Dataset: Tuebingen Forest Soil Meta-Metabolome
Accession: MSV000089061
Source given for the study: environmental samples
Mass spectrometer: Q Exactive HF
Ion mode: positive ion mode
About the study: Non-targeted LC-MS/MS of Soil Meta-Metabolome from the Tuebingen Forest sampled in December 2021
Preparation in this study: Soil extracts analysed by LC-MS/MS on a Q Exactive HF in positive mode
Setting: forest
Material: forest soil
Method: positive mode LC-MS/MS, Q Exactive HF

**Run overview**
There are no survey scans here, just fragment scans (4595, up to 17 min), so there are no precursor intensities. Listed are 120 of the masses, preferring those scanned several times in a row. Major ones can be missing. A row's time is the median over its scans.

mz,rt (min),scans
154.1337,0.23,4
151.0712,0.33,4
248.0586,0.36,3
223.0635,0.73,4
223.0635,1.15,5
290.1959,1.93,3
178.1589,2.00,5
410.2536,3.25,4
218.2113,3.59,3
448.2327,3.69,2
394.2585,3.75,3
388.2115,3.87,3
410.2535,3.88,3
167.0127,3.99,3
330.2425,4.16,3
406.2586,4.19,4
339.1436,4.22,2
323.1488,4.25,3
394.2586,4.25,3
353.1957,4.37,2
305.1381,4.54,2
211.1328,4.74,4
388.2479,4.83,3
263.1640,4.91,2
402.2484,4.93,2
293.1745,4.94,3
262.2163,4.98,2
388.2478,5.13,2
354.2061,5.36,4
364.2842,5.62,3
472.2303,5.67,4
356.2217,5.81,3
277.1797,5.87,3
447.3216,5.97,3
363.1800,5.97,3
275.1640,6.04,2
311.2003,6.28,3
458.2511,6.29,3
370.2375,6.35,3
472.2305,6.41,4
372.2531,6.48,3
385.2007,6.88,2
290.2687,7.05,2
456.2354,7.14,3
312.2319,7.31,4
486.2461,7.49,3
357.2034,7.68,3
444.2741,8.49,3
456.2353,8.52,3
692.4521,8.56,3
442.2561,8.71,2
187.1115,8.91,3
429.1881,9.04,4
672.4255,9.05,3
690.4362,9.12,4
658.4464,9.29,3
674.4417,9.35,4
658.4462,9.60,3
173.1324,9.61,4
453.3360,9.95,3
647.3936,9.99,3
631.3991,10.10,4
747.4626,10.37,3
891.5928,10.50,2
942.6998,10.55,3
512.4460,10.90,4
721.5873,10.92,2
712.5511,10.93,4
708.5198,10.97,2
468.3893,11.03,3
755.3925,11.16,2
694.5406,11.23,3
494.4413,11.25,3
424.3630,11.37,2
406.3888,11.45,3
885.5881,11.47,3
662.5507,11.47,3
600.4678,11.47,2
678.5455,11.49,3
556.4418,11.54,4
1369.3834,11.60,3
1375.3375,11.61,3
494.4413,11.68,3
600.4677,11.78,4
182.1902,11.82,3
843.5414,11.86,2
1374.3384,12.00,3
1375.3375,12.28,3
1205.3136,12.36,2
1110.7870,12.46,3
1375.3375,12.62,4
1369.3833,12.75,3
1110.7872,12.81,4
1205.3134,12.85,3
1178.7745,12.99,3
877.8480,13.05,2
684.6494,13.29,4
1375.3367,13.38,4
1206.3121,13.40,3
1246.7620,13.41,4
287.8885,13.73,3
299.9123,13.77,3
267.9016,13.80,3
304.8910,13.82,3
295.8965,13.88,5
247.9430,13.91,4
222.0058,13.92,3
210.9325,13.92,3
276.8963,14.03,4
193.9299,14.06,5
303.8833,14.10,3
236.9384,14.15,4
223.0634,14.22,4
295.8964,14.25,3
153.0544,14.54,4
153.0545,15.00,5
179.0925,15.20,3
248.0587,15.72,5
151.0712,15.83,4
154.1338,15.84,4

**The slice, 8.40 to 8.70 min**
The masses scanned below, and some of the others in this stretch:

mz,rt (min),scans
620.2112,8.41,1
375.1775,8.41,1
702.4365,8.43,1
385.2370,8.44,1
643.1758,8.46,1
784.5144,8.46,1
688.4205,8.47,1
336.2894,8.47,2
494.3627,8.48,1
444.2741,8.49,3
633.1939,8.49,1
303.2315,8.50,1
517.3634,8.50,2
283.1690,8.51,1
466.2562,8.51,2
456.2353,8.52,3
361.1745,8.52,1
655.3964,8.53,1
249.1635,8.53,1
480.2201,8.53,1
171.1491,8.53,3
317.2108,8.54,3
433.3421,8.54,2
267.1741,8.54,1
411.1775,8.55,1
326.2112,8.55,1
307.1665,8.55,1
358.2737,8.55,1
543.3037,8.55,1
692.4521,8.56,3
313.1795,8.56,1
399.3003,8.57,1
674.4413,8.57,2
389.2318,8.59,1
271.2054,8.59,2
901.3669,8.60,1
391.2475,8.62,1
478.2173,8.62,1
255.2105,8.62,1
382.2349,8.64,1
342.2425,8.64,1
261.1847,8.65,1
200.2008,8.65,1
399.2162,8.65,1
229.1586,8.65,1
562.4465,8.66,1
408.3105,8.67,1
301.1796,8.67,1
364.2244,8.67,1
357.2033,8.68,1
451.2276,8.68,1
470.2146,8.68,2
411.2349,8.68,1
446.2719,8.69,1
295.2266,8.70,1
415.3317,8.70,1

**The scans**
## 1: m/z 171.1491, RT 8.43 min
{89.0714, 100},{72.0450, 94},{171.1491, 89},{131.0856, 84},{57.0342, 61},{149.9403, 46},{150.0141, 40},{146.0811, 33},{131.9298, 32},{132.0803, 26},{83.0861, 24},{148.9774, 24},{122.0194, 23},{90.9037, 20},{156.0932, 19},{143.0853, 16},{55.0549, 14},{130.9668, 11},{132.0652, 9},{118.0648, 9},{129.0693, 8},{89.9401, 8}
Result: Likely formula C9H18N2O ([M+H]+, ion C9H19N2O+).

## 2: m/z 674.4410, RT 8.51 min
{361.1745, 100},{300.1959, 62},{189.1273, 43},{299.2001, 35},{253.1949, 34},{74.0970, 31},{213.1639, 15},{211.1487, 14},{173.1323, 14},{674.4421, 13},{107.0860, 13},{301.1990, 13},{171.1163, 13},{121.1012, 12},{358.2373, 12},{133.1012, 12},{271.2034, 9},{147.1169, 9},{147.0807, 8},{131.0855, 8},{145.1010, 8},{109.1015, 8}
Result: Ion formula probably C42H60NO6+. This ion alone may not settle the call.
Assigned peaks: 74.0970 = C4H12N+ | 107.0860 = C8H11+ | 109.1015 = C8H13+ | 147.0807 = C10H11O+ | 189.1273 = C13H17O+ | 211.1487 = C16H19+ | 213.1639 = C16H21+ | 253.1949 = C19H25+ | 299.2001 = C20H27O2+ | 300.1959 = C19H26NO2+ | 358.2373 = C22H32NO3+ | 674.4421 = precursor

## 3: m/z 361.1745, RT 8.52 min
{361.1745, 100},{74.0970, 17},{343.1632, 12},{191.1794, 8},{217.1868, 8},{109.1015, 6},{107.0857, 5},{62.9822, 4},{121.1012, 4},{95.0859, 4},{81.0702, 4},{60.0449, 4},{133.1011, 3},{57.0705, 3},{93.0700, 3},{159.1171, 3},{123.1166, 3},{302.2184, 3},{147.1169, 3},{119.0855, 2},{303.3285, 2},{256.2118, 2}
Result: By mass alone: 123.1166 C9H15+, 119.0855 C9H11+, 109.1015 C8H13+, 107.0857 C8H11+, 95.0859 C7H11+, 93.0700 C7H9+, 81.0702 C6H9+.

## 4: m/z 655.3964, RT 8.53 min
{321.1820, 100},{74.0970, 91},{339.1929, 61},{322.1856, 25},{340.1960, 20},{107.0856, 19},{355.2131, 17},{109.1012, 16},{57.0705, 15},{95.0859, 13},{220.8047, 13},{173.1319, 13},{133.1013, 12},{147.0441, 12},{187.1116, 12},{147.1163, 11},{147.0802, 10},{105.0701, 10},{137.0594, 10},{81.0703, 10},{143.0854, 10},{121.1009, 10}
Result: The ion is C40H56NaO6+. This ion alone may not settle the call.
Assigned peaks: 57.0705 = C4H9+ | 81.0703 = C6H9+ | 95.0859 = C7H11+ | 105.0701 = C8H9+ | 107.0856 = C8H11+ | 109.1012 = C8H13+ | 137.0594 = C8H9O2+ | 143.0854 = C11H11+ | 147.0441 = C9H7O2+ | 147.0802 = C10H11O+ | 187.1116 = C13H15O+ | 321.1820 = C20H26NaO2+ | 339.1929 = C20H28NaO3+

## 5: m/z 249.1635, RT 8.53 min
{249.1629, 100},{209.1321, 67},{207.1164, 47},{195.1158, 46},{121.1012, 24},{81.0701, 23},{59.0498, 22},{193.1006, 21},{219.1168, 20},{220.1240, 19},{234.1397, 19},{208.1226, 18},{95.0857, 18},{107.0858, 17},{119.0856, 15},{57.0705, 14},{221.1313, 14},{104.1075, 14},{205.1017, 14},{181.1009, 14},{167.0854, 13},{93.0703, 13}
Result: Ion formula probably C19H21+.
Assigned peaks: 57.0705 = C4H9+ (loss of C15H12) | 81.0701 = C6H9+ (loss of C13H12) | 93.0703 = C7H9+ (loss of C12H12) | 95.0857 = C7H11+ (loss of C12H10) | 107.0858 = C8H11+ (loss of C11H10) | 119.0856 = C9H11+ (loss of C10H10) | 167.0854 = C13H11+ (loss of C6H10) | 181.1009 = C14H13+ (loss of C5H8) | 193.1006 = C15H13+ (loss of C4H8) | 205.1017 = C16H13+ (loss of C3H8) | 207.1164 = C16H15+ (loss of C3H6) | 209.1321 = C16H17+ (loss of C3H4) | 219.1168 = C17H15+ (loss of C2H6) | 220.1240 = C17H16+• | 234.1397 = C18H18+• | 249.1629 = precursor

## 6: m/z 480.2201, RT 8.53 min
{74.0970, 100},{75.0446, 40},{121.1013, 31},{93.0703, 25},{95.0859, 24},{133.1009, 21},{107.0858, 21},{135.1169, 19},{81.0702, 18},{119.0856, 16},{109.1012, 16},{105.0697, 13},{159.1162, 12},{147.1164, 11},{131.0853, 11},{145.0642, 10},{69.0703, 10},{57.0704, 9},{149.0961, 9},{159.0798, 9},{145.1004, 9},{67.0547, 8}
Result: By mass alone: 149.0961 C10H13O+, 119.0856 C9H11+, 109.1012 C8H13+, 107.0858 C8H11+, 105.0697 C8H9+, 95.0859 C7H11+, 93.0703 C7H9+, 81.0702 C6H9+, 69.0703 C5H9+, 67.0547 C5H7+, 57.0704 C4H9+.

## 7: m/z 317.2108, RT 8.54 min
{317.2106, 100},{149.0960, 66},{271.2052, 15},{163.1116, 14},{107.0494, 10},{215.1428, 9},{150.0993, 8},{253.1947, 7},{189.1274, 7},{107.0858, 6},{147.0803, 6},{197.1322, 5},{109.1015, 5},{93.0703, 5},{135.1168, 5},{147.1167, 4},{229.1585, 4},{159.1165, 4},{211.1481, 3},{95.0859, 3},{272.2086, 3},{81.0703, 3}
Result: The ion is C20H29O3+. Class: Prenol lipids.
Assigned peaks: 81.0703 = C6H9+ | 93.0703 = C7H9+ | 95.0859 = C7H11+ | 107.0494 = C7H7O+ | 107.0858 = C8H11+ | 109.1015 = C8H13+ | 147.0803 = C10H11O+ (loss of C10H18O2) | 149.0960 = C10H13O+ (loss of C10H16O2) | 163.1116 = C11H15O+ (loss of C9H14O2) | 189.1274 = C13H17O+ (loss of C7H12O2) | 197.1322 = C15H17+ (loss of C5H12O3) | 211.1481 = C16H19+ (loss of C4H10O3) | 215.1428 = C15H19O+ (loss of C5H10O2) | 229.1585 = C16H21O+ (loss of C4H8O2) | 253.1947 = C19H25+ (loss of CH2O2 + H2O) | 271.2052 = C19H27O+ (loss of CH2O2) | 317.2106 = precursor

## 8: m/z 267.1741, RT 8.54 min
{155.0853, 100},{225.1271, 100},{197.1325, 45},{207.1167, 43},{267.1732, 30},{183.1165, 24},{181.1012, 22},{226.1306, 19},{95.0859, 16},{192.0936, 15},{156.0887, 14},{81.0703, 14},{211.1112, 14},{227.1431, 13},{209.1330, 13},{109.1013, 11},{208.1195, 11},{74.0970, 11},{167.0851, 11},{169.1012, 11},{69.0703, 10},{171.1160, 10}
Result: The ion is C19H23O+.
Assigned peaks: 69.0703 = C5H9+ (loss of C14H14O) | 81.0703 = C6H9+ (loss of C13H14O) | 95.0859 = C7H11+ (loss of C12H12O) | 109.1013 = C8H13+ (loss of C11H10O) | 155.0853 = C12H11+ (loss of C7H12O) | 167.0851 = C13H11+ (loss of C6H12O) | 169.1012 = C13H13+ (loss of C6H10O) | 181.1012 = C14H13+ (loss of C5H10O) | 183.1165 = C14H15+ (loss of C5H8O) | 192.0936 = C15H12+• | 197.1325 = C15H17+ (loss of C4H6O) | 207.1167 = C16H15+ (loss of C3H8O) | 209.1330 = C16H17+ (loss of C3H6O) | 211.1112 = C15H15O+ (loss of C4H8) | 225.1271 = C16H17O+ (loss of C3H6) | 227.1431 = C16H19O+ (loss of C3H4) | 267.1732 = precursor

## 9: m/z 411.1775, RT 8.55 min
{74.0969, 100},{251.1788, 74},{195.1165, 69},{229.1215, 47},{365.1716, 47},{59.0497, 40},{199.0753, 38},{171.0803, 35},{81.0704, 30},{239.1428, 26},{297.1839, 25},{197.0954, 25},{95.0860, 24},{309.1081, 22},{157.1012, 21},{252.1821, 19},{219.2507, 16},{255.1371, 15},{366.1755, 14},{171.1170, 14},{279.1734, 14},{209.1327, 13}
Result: Likely formula C22H28O6 ([M+Na]+, ion C22H28NaO6+).
Assigned peaks: 59.0497 = C3H7O+ | 81.0704 = C6H9+ | 95.0860 = C7H11+ | 157.1012 = C12H13+ | 171.0803 = C12H11O+ | 195.1165 = C15H15+ | 197.0954 = C14H13O+ | 199.0753 = C13H11O2+ | 209.1327 = C16H17+ | 229.1215 = C15H17O2+ (loss of C7H11NaO4) | 239.1428 = C17H19O+ (loss of C5H9NaO5) | 251.1788 = C19H23+ (loss of C3H5NaO6) | 255.1371 = C17H19O2+ (loss of C5H9NaO4) | 365.1716 = C21H26NaO4+ (loss of CH2O2)

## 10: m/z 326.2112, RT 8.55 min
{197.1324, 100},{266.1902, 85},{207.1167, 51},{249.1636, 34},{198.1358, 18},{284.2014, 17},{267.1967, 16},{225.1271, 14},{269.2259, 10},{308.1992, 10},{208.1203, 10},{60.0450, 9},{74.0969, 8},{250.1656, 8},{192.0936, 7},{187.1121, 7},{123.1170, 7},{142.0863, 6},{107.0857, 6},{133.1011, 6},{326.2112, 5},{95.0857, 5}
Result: Likely formula C21H27NO2 ([M+H]+, ion C21H28NO2+).
Assigned peaks: 60.0450 = C2H6NO+ | 74.0969 = C4H12N+ | 95.0857 = C7H11+ | 107.0857 = C8H11+ | 123.1170 = C9H15+ | 142.0863 = C7H12NO2+ (loss of C14H16) | 187.1121 = C13H15O+ (loss of C8H13NO) | 197.1324 = C15H17+ (loss of C6H11NO2) | 207.1167 = C16H15+ (loss of C5H13NO2) | 225.1271 = C16H17O+ (loss of C5H11NO) | 249.1636 = C19H21+ (loss of C2H7NO2) | 266.1902 = C19H24N+ (loss of C2H4O2) | 284.2014 = C19H26NO+ (loss of C2H2O) | 326.2112 = precursor

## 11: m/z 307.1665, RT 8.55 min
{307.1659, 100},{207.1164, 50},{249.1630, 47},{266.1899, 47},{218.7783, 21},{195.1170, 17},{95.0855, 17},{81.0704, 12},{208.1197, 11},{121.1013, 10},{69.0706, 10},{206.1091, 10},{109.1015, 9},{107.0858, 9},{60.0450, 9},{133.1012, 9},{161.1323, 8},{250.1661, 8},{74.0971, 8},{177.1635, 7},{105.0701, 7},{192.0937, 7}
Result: The ion is C19H24NaO2+. This ion alone may not settle the call.
Assigned peaks: 69.0706 = C5H9+ | 81.0704 = C6H9+ | 95.0855 = C7H11+ | 105.0701 = C8H9+ | 107.0858 = C8H11+ | 109.1015 = C8H13+ (loss of C11H11NaO2) | 161.1323 = C12H17+ (loss of C7H7NaO2) | 177.1635 = C13H21+ (loss of C6H3NaO2) | 195.1170 = C15H15+ (loss of C4H9NaO2) | 206.1091 = C16H14+• | 207.1164 = C16H15+ | 249.1630 = C19H21+ | 307.1659 = precursor

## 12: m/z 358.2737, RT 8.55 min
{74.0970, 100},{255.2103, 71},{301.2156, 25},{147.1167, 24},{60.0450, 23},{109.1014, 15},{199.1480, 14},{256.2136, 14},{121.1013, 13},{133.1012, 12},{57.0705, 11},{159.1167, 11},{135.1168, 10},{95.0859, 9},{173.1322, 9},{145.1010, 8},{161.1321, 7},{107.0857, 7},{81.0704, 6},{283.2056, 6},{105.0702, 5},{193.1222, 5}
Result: The ion is C23H36NO2+.
Assigned peaks: 57.0705 = C4H9+ | 60.0450 = C2H6NO+ | 74.0970 = C4H12N+ | 81.0704 = C6H9+ | 95.0859 = C7H11+ | 105.0702 = C8H9+ | 107.0857 = C8H11+ | 109.1014 = C8H13+ | 161.1321 = C12H17+ (loss of C11H19NO2) | 193.1222 = C12H17O2+ (loss of C11H19N) | 199.1480 = C15H19+ (loss of C8H17NO2) | 255.2103 = C19H27+ (loss of C4H9NO2) | 283.2056 = C20H27O+ (loss of C3H9NO) | 301.2156 = C20H29O2+ (loss of C3H7N)

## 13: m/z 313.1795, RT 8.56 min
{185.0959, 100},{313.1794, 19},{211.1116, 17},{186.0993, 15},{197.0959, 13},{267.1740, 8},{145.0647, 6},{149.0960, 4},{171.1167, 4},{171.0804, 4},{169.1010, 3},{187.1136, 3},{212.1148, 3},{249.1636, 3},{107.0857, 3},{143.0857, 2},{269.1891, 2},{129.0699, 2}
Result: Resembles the [M+H]+ spectrum of 1,4a-dimethyl-9-oxo-7-propan-2-yl-3,4,10,10a-tetrahydro-2H-phenanthrene-1-carboxylic acid (CC(C)c1ccc2c(c1)C(=O)CC1C(C)(C(=O)O)CCCC21C, m/z 315.1955); the precursor differs by -H2. That gives C20H24O3 ([M+H]+). Suggests two fewer hydrogens (one more ring or double bond). Treat the relationship as a lead only.
Assigned peaks: 107.0857 = C8H11+ | 129.0699 = C10H9+ (loss of C10H16O3) | 145.0647 = C10H9O+ (loss of C10H16O2) | 171.0804 = C12H11O+ (loss of C8H14O2) | 185.0959 = C13H13O+ (loss of C7H12O2) | 197.0959 = C14H13O+ (loss of C6H12O2) | 211.1116 = C15H15O+ (loss of C5H10O2) | 249.1636 = C19H21+ (loss of CH2O2 + H2O) | 267.1740 = C19H23O+ (loss of CH2O2) | 313.1794 = precursor

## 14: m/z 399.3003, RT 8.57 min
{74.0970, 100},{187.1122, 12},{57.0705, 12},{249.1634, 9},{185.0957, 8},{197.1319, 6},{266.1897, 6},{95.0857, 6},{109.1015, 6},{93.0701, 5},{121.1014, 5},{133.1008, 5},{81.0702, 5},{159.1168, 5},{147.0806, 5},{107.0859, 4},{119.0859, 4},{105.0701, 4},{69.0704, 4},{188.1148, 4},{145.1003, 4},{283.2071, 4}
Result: Ion formula probably C25H39N2O2+. This ion alone may not settle the call.
Assigned peaks: 57.0705 = C4H9+ | 69.0704 = C5H9+ | 74.0970 = C4H12N+ | 81.0702 = C6H9+ | 93.0701 = C7H9+ | 95.0857 = C7H11+ | 105.0701 = C8H9+ | 107.0859 = C8H11+ | 109.1015 = C8H13+ | 119.0859 = C9H11+ | 147.0806 = C10H11O+ | 185.0957 = C13H13O+ | 187.1122 = C13H15O+ | 197.1319 = C15H17+ | 266.1897 = C19H24N+ (loss of C6H15NO2)

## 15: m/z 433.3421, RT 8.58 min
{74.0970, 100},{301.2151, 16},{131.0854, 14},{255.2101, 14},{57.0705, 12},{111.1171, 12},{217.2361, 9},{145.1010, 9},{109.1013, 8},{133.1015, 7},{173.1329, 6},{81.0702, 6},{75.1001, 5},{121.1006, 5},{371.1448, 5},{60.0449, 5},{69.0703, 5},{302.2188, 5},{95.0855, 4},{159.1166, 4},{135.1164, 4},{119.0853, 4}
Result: Ion formula probably C26H45N2O3+.
Assigned peaks: 57.0705 = C4H9+ | 60.0449 = C2H6NO+ | 69.0703 = C5H9+ | 74.0970 = C4H12N+ | 81.0702 = C6H9+ | 95.0855 = C7H11+ | 109.1013 = C8H13+ | 111.1171 = C8H15+ | 255.2101 = C19H27+ (loss of C7H18N2O3)

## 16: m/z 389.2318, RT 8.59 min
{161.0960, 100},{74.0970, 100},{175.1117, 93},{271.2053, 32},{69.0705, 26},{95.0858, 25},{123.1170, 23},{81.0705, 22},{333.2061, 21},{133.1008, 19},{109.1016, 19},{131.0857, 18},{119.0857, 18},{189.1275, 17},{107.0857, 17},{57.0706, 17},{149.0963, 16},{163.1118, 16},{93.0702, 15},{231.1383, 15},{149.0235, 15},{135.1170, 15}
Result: Likely formula C23H32O5 ([M+H]+, ion C23H33O5+).
Assigned peaks: 57.0706 = C4H9+ | 69.0705 = C5H9+ | 81.0705 = C6H9+ | 93.0702 = C7H9+ | 95.0858 = C7H11+ | 107.0857 = C8H11+ | 109.1016 = C8H13+ | 119.0857 = C9H11+ | 123.1170 = C9H15+ | 149.0235 = C8H5O3+ | 149.0963 = C10H13O+ | 161.0960 = C11H13O+ | 163.1118 = C11H15O+ | 175.1117 = C12H15O+ | 189.1275 = C13H17O+ | 231.1383 = C15H19O2+ (loss of C8H14O3) | 271.2053 = C19H27O+ (loss of C4H6O4) | 333.2061 = C20H29O4+ (loss of C3H4O)

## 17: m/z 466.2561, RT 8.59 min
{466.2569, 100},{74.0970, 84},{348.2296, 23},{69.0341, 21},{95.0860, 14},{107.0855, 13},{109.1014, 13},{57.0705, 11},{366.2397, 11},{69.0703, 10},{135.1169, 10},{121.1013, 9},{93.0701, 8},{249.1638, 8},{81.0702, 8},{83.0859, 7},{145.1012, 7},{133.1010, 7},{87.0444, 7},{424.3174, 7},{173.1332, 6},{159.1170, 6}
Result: Ion formula probably C26H37NNaO5+. This ion alone may not settle the call.
Assigned peaks: 57.0705 = C4H9+ | 69.0341 = C4H5O+ | 69.0703 = C5H9+ | 74.0970 = C4H12N+ | 81.0702 = C6H9+ | 83.0859 = C6H11+ | 87.0444 = C4H7O2+ | 93.0701 = C7H9+ | 95.0860 = C7H11+ | 107.0855 = C8H11+ | 109.1014 = C8H13+ | 249.1638 = C19H21+ | 348.2296 = C22H31NNaO+ (loss of C4H6O4) | 366.2397 = C22H33NNaO2+ (loss of C4H4O3) | 466.2569 = precursor

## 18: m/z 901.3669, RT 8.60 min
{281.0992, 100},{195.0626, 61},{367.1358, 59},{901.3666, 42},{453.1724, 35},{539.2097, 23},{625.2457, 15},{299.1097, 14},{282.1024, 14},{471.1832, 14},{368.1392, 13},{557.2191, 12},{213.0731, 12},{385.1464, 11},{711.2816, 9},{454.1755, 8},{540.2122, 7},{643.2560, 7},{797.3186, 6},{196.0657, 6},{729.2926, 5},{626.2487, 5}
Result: [M+Na]+ of C40H62O21, probably CC(O)CC(=O)OC(C)CC(=O)OC(C)CC(=O)OC(C)CC(=O)OC(C)CC(=O)OC(C)CC(=O)OC(C)CC(=O)OC(C)CC(=O)OC(C)CC(=O)OC(C)CC(=O)O. Class: Carboxylic acids and derivatives.
Assigned peaks: 195.0626 = C8H12NaO4+ | 213.0731 = C8H14NaO5+ | 281.0992 = C12H18NaO6+ | 299.1097 = C12H20NaO7+ | 367.1358 = C16H24NaO8+ | 385.1464 = C16H26NaO9+ | 453.1724 = C20H30NaO10+ | 471.1832 = C20H32NaO11+ | 539.2097 = C24H36NaO12+ | 625.2457 = C28H42NaO14+ | 643.2560 = C28H44NaO15+ | 729.2926 = C32H50NaO17+ (loss of C8H12O4) | 797.3186 = C36H54NaO18+ (loss of C4H8O3) | 901.3666 = precursor
Candidates for C40H62O21 [M+Na]+, with the chance of each: CC(O)CC(=O)OC(C)CC(=O)OC(C)CC(=O)OC(C)CC(=O)OC(C)CC(=O)OC(C)CC(=O)OC(C)CC(=O)OC(C)CC(=O)OC(C)CC(=O)OC(C)CC(=O)O (0.76) | other (0.24)

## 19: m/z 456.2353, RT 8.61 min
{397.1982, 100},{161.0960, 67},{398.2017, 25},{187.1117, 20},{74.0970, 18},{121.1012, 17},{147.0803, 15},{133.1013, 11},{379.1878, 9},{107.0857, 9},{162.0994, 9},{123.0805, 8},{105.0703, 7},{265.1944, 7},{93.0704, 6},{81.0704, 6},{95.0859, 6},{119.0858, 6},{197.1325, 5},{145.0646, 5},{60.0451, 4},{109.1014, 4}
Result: Ranked ion formulas (unconfirmed): C19H39NO9P+, score 0.62; C21H39KNO7+, score 0.09. The first would be C19H38NO9P as [M+H]+. If C19H39NO9P+: fragments: 397.1982 C17H34O8P+, 379.1878 C17H32O7P+, 197.1325 C15H17+, 187.1117 C13H15O+, 161.0960 C11H13O+, 147.0803 C10H11O+, 145.0646 C10H9O+, 123.0805 C8H11O+, 119.0858 C9H11+, 109.1014 C8H13+, 107.0857 C8H11+, 105.0703 C8H9+, 95.0859 C7H11+, 93.0704 C7H9+, 81.0704 C6H9+, 74.0970 C4H12N+, 60.0451 C2H6NO+.

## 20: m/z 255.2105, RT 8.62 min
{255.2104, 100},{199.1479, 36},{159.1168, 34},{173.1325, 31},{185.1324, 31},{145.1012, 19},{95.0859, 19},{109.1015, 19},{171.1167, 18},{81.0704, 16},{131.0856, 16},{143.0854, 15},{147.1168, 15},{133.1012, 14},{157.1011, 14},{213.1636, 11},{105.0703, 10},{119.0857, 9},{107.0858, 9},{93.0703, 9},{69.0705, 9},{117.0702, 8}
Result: The ion is C19H27+.
Assigned peaks: 69.0705 = C5H9+ (loss of C14H18) | 81.0704 = C6H9+ (loss of C13H18) | 93.0703 = C7H9+ (loss of C12H18) | 95.0859 = C7H11+ (loss of C12H16) | 105.0703 = C8H9+ (loss of C11H18) | 107.0858 = C8H11+ (loss of C11H16) | 109.1015 = C8H13+ (loss of C11H14) | 117.0702 = C9H9+ (loss of C10H18) | 119.0857 = C9H11+ (loss of C10H16) | 143.0854 = C11H11+ (loss of C8H16) | 157.1011 = C12H13+ (loss of C7H14) | 185.1324 = C14H17+ (loss of C5H10) | 199.1479 = C15H19+ (loss of C4H8) | 213.1636 = C16H21+ (loss of C3H6) | 255.2104 = precursor

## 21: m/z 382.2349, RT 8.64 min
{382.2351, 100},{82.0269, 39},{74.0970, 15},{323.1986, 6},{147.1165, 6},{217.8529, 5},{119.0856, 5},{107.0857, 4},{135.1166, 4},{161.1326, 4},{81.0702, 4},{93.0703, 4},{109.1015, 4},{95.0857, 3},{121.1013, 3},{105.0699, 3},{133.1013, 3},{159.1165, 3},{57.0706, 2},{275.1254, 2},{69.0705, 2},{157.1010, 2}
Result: Likely formula C22H33NO3 ([M+Na]+, ion C22H33NNaO3+). Class: Prenol lipids. This ion alone may not settle the call.
Assigned peaks: 57.0706 = C4H9+ | 69.0705 = C5H9+ | 74.0970 = C4H12N+ | 81.0702 = C6H9+ | 82.0269 = C2H5NNaO+ | 93.0703 = C7H9+ | 95.0857 = C7H11+ | 105.0699 = C8H9+ | 107.0857 = C8H11+ | 109.1015 = C8H13+ | 119.0856 = C9H11+ | 157.1010 = C12H13+ | 161.1326 = C12H17+ | 323.1986 = C20H28NaO2+ (loss of C2H5NO) | 382.2351 = precursor

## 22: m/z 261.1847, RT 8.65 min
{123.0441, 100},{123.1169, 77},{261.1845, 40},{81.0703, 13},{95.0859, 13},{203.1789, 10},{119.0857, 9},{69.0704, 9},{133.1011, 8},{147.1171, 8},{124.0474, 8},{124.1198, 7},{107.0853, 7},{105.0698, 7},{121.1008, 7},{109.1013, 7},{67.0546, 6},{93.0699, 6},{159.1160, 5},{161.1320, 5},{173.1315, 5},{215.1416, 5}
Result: The ion is C17H25O2+.
Assigned peaks: 67.0546 = C5H7+ (loss of C12H18O2) | 69.0704 = C5H9+ (loss of C12H16O2) | 81.0703 = C6H9+ (loss of C11H16O2) | 93.0699 = C7H9+ (loss of C10H16O2) | 95.0859 = C7H11+ (loss of C10H14O2) | 105.0698 = C8H9+ (loss of C9H16O2) | 107.0853 = C8H11+ (loss of C9H14O2) | 109.1013 = C8H13+ (loss of C9H12O2) | 119.0857 = C9H11+ (loss of C8H14O2) | 123.0441 = C7H7O2+ (loss of C10H18) | 123.1169 = C9H15+ (loss of C8H10O2) | 161.1320 = C12H17+ (loss of C5H8O2) | 203.1789 = C15H23+ (loss of C2H2O2) | 261.1845 = precursor

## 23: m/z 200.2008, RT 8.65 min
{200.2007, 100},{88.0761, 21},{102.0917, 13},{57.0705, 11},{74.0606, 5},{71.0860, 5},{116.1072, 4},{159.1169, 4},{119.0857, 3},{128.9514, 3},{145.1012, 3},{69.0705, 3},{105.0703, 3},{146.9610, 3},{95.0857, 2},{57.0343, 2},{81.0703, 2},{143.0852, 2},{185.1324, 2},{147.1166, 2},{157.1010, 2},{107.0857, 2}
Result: Likely formula C12H25NO ([M+H]+, ion C12H26NO+). Class: Fatty Acyls.
Assigned peaks: 57.0343 = C3H5O+ (loss of C9H21N) | 57.0705 = C4H9+ (loss of C8H17NO) | 69.0705 = C5H9+ (loss of C7H17NO) | 71.0860 = C5H11+ (loss of C7H15NO) | 74.0606 = C3H8NO+ (loss of C9H18) | 81.0703 = C6H9+ | 88.0761 = C4H10NO+ (loss of C8H16) | 95.0857 = C7H11+ | 102.0917 = C5H12NO+ (loss of C7H14) | 107.0857 = C8H11+ | 116.1072 = C6H14NO+ (loss of C6H12) | 200.2007 = precursor
Candidates for C12H25NO [M+H]+, with the chance of each: Dodecanamide, CCCCCCCCCCCC(N)=O (0.38) | N,N-Dimethyldecanamide, CCCCCCCCCC(=O)N(C)C (0.06) | other (0.56)

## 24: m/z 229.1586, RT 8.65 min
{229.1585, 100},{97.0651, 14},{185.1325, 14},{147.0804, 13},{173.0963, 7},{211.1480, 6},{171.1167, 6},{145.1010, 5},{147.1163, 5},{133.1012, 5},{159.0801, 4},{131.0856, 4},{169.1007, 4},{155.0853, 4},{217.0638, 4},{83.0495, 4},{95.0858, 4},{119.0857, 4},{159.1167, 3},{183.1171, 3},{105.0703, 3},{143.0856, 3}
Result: The ion is C16H21O+.
Assigned peaks: 83.0495 = C5H7O+ (loss of C11H14) | 95.0858 = C7H11+ (loss of C9H10O) | 97.0651 = C6H9O+ (loss of C10H12) | 105.0703 = C8H9+ (loss of C8H12O) | 119.0857 = C9H11+ (loss of C7H10O) | 143.0856 = C11H11+ (loss of C5H10O) | 147.0804 = C10H11O+ (loss of C6H10) | 155.0853 = C12H11+ (loss of C4H10O) | 159.0801 = C11H11O+ (loss of C5H10) | 169.1007 = C13H13+ (loss of C3H8O) | 173.0963 = C12H13O+ (loss of C4H8) | 183.1171 = C14H15+ (loss of C2H6O) | 185.1325 = C14H17+ (loss of C2H4O) | 211.1480 = C16H19+ (loss of H2O) | 229.1585 = precursor

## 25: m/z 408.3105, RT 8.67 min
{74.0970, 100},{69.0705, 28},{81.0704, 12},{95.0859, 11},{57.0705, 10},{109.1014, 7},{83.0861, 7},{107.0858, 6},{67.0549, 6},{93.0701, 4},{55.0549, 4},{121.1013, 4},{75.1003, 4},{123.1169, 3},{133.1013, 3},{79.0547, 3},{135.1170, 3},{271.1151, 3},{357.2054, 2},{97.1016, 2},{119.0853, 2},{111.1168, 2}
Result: The ion is C24H42NO4+.
Assigned peaks: 57.0705 = C4H9+ | 67.0549 = C5H7+ | 69.0705 = C5H9+ | 81.0704 = C6H9+ | 83.0861 = C6H11+ | 93.0701 = C7H9+ | 95.0859 = C7H11+ | 107.0858 = C8H11+ | 109.1014 = C8H13+

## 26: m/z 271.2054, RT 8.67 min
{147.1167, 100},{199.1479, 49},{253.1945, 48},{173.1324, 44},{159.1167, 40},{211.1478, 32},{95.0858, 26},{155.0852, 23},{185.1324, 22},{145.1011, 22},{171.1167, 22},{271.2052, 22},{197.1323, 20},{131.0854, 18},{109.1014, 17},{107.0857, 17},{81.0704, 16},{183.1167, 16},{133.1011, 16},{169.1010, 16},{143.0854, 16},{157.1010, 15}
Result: The ion is C19H27O+.
Assigned peaks: 81.0704 = C6H9+ (loss of C13H18O) | 95.0858 = C7H11+ (loss of C12H16O) | 107.0857 = C8H11+ (loss of C11H16O) | 109.1014 = C8H13+ (loss of C11H14O) | 143.0854 = C11H11+ (loss of C8H16O) | 155.0852 = C12H11+ (loss of C7H16O) | 157.1010 = C12H13+ (loss of C7H14O) | 169.1010 = C13H13+ (loss of C6H14O) | 183.1167 = C14H15+ (loss of C5H12O) | 185.1324 = C14H17+ (loss of C5H10O) | 197.1323 = C15H17+ (loss of C4H10O) | 199.1479 = C15H19+ (loss of C4H8O) | 211.1478 = C16H19+ (loss of C3H8O) | 253.1945 = C19H25+ (loss of H2O) | 271.2052 = precursor

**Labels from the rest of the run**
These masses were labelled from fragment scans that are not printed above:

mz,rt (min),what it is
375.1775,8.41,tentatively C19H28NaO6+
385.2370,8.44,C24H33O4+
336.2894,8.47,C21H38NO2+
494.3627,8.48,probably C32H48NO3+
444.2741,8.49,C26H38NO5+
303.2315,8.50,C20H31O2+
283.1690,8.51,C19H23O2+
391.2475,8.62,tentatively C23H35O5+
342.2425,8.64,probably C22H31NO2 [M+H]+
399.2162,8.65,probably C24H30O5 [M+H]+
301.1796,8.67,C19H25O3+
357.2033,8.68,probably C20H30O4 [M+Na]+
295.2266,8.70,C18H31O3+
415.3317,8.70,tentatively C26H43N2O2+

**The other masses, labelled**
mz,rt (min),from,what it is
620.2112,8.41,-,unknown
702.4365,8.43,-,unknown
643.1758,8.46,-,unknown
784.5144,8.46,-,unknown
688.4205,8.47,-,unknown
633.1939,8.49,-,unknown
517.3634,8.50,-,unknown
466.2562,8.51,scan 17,tentatively C26H37NNaO5+
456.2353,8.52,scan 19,unknown
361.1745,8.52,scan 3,unknown
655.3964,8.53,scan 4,probably C40H56NaO6+
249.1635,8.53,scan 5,tentatively C19H21+
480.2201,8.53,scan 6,unknown
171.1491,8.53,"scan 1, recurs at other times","probably C9H18N2O [M+H]+ (perhaps background, or a peak's tail)"
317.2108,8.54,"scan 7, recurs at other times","C20H29O3+ (perhaps background, or a peak's tail)"
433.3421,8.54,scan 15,tentatively C26H45N2O3+
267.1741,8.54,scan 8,C19H23O+
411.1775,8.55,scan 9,probably C22H28O6 [M+Na]+
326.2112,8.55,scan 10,probably C21H27NO2 [M+H]+
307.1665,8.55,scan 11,probably C19H24NaO2+
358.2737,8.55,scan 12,C23H36NO2+
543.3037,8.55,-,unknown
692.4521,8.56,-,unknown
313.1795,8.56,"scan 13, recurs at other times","probably C20H24O3 [M+H]+ (perhaps background, or a peak's tail)"
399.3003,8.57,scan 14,tentatively C25H39N2O2+
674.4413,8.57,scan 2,tentatively C42H60NO6+
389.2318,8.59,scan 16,probably C23H32O5 [M+H]+
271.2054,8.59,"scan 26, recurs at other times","C19H27O+ (perhaps background, or a peak's tail)"
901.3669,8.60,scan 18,"likely CC(O)CC(=O)OC(C)CC(=O)OC(C)CC(=O)OC(C)CC(=O)OC(C)CC(=O)OC(C)CC(=O)OC(C)CC(=O)OC(C)CC(=O)OC(C)CC(=O)OC(C)CC(=O)O, C40H62O21 [M+Na]+"
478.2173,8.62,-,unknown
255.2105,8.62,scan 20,C19H27+
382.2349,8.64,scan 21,probably C22H33NO3 [M+Na]+
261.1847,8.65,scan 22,C17H25O2+
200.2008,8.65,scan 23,probably C12H25NO [M+H]+
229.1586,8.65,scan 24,C16H21O+
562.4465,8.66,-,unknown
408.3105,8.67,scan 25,C24H42NO4+
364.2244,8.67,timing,probably [M+Na]+ of the molecule that gives 342.2425 (C22H31NO2)
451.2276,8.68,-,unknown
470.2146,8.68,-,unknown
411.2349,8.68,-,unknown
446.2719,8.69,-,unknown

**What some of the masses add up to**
- At 8.64 min, 2 masses probably come from one molecule, C22H31NO2: 342.2425 [M+H]+ and 364.2244 [M+Na]+.